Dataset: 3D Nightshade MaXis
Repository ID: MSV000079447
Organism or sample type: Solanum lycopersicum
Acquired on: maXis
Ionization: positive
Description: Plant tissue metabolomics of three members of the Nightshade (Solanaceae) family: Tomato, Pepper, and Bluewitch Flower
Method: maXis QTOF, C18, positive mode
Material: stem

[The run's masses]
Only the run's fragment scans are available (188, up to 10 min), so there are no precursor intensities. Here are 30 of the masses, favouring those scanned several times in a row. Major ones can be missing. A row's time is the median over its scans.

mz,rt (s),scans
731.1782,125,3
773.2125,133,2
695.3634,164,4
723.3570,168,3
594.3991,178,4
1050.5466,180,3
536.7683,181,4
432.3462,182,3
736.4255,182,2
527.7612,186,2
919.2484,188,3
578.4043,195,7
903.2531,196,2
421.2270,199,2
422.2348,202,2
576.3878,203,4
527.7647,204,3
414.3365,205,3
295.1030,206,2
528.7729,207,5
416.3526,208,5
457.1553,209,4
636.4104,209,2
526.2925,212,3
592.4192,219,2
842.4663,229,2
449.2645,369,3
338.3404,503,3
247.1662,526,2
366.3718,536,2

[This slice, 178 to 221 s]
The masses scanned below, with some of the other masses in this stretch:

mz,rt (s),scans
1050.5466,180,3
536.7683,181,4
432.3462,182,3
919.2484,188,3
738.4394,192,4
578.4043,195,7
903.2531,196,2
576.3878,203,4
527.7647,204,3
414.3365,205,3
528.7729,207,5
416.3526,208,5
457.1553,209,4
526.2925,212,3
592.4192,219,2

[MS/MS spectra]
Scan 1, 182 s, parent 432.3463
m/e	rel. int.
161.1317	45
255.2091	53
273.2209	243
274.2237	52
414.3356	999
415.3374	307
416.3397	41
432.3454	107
Ion formula C27H46NO3+; adduct and structure open. (p = 1.00). Class: Steroids and steroid derivatives. May be an in-source fragment.
Fragment ions:
  432.3454 = C27H46NO3+ precursor
  414.3356 = C27H44NO2+ (loss of H2O)
  273.2209 = C19H29O+
  255.2091 = C19H27+
  161.1317 = C12H17+

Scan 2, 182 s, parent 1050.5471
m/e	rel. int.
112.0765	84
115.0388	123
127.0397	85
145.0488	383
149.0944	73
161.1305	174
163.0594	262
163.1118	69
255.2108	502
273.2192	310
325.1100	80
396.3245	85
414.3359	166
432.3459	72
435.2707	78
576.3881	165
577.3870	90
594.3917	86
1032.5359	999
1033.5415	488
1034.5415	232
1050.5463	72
C50H84NO22+; most likely C50H83NO22 as [M+H]+. No structure assigned. (p = 0.95). Class: Steroids and steroid derivatives.
Fragment ions:
  1050.5463 = C50H84NO22+ precursor
  1032.5359 = C50H82NO21+ (loss of H2O)
  432.3459 = C27H46NO3+
  414.3359 = C27H44NO2+
  396.3245 = C27H42NO+
  273.2192 = C19H29O+
  255.2108 = C19H27+
  163.1118 = C11H15O+
  163.0594 = C6H11O5+
  145.0488 = C6H9O4+
  127.0397 = C6H7O3+
  115.0388 = C5H7O3+
  112.0765 = C6H10NO+
Candidates for C50H83NO22 [M+H]+, with the chance of each:
  0.18 Lycoperoside H, CC1CNC2C(C)C3C(CC4C5CCC6CC(OC7OC(CO)C(OC8OC(CO)C(O)C(OC9OCC(O)C(O)C9O)C8OC8OC(CO)C(O)C(O)C8O)C(O)C7O)CCC6(C)C5CCC43C)OC2(O)C1
  0.15 CC1CNC2(OC3CC4C5CCC6CC(OC7OC(CO)C(OC8OC(CO)C(O)C(OC9OCC(O)C(O)C9O)C8OC8OC(CO)C(O)C(O)C8O)C(O)C7O)CCC6(C)C5CCC4(C)C3C2C)C(O)C1 (in silico)
  0.67 other

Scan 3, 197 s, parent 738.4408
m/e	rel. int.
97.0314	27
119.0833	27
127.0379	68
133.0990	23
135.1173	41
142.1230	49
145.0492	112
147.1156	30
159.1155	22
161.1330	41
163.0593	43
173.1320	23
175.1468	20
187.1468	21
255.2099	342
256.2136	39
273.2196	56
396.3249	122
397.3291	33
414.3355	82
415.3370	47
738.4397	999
C39H64NO12+; most likely C39H63NO12 as [M+H]+. No structure assigned. (p = 0.94). Class: Steroids and steroid derivatives.
Fragment ions:
  738.4397 = C39H64NO12+ precursor
  414.3355 = C27H44NO2+
  396.3249 = C27H42NO+
  273.2196 = C19H29O+
  255.2099 = C19H27+
  187.1468 = C14H19+
  175.1468 = C13H19+
  173.1320 = C13H17+
  163.0593 = C6H11O5+
  161.1330 = C12H17+
  159.1155 = C12H15+
  147.1156 = C11H15+
  145.0492 = C6H9O4+
  142.1230 = C8H16NO+
  135.1173 = C10H15+
  127.0379 = C6H7O3+

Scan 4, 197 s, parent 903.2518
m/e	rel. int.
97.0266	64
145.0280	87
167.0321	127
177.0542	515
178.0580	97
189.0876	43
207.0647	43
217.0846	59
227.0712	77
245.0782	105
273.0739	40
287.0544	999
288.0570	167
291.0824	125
Ion formula C42H47O22+; adduct and structure open. (p = 0.97). Class: Flavonoids.
Fragment ions:
  287.0544 = C15H11O6+
  273.0739 = C15H13O5+
  227.0712 = C14H11O3+
  217.0846 = C13H13O3+
  207.0647 = C11H11O4+
  177.0542 = C10H9O3+
  145.0280 = C9H5O2+

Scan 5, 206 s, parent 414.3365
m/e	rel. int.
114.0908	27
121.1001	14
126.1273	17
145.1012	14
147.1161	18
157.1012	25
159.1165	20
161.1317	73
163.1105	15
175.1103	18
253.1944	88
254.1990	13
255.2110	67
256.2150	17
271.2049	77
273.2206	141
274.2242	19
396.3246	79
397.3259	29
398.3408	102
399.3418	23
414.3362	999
Ion formula C27H44NO2+; adduct and structure open. May be an in-source fragment. (p = 1.00).
Fragment ions:
  414.3362 = C27H44NO2+ precursor
  396.3246 = C27H42NO+ (loss of H2O)
  273.2206 = C19H29O+
  271.2049 = C19H27O+
  255.2110 = C19H27+
  253.1944 = C19H25+
  175.1103 = C12H15O+
  163.1105 = C11H15O+
  161.1317 = C12H17+
  159.1165 = C12H15+
  157.1012 = C12H13+
  147.1161 = C11H15+
  145.1012 = C11H13+
  126.1273 = C8H16N+
  121.1001 = C9H13+
  114.0908 = C6H12NO+

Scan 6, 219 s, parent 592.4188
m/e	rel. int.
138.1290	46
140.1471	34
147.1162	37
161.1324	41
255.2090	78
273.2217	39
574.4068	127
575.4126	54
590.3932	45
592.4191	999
Ion formula C34H58NO7+; adduct and structure open. (p = 0.95). Class: Steroids and steroid derivatives.
Fragment ions:
  592.4191 = C34H58NO7+ precursor
  574.4068 = C34H56NO6+ (loss of H2O)
  273.2217 = C19H29O+
  255.2090 = C19H27+
  161.1324 = C12H17+
  147.1162 = C11H15+
Candidates for C34H57NO7 [M+H]+, with the chance of each:
  0.10 CC1CCC2(NC1)OC1CC3C4CCC5CC(OCC6OC(CO)C(O)C(O)C6O)CCC5(C)C4CCC3(C)C1C2C (in silico)
  0.09 CC1CCC2(OC3CC4C5CCC6CC(OC7OC(CO)C(O)C(O)C7O)CCC6(C)C5CCC4(C)C3C2C)N(C)C1 (in silico)
  0.81 other

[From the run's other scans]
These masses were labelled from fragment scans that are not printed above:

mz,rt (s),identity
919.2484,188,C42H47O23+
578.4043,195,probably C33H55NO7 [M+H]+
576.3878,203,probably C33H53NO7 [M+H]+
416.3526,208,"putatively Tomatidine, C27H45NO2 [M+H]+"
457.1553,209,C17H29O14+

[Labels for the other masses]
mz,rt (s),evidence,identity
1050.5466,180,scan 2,probably C50H83NO22 [M+H]+
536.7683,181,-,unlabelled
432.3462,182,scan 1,C27H46NO3+
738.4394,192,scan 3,probably C39H63NO12 [M+H]+
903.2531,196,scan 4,C42H47O22+
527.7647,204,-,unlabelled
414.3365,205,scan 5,C27H44NO2+
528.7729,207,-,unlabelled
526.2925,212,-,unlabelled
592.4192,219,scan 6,C34H58NO7+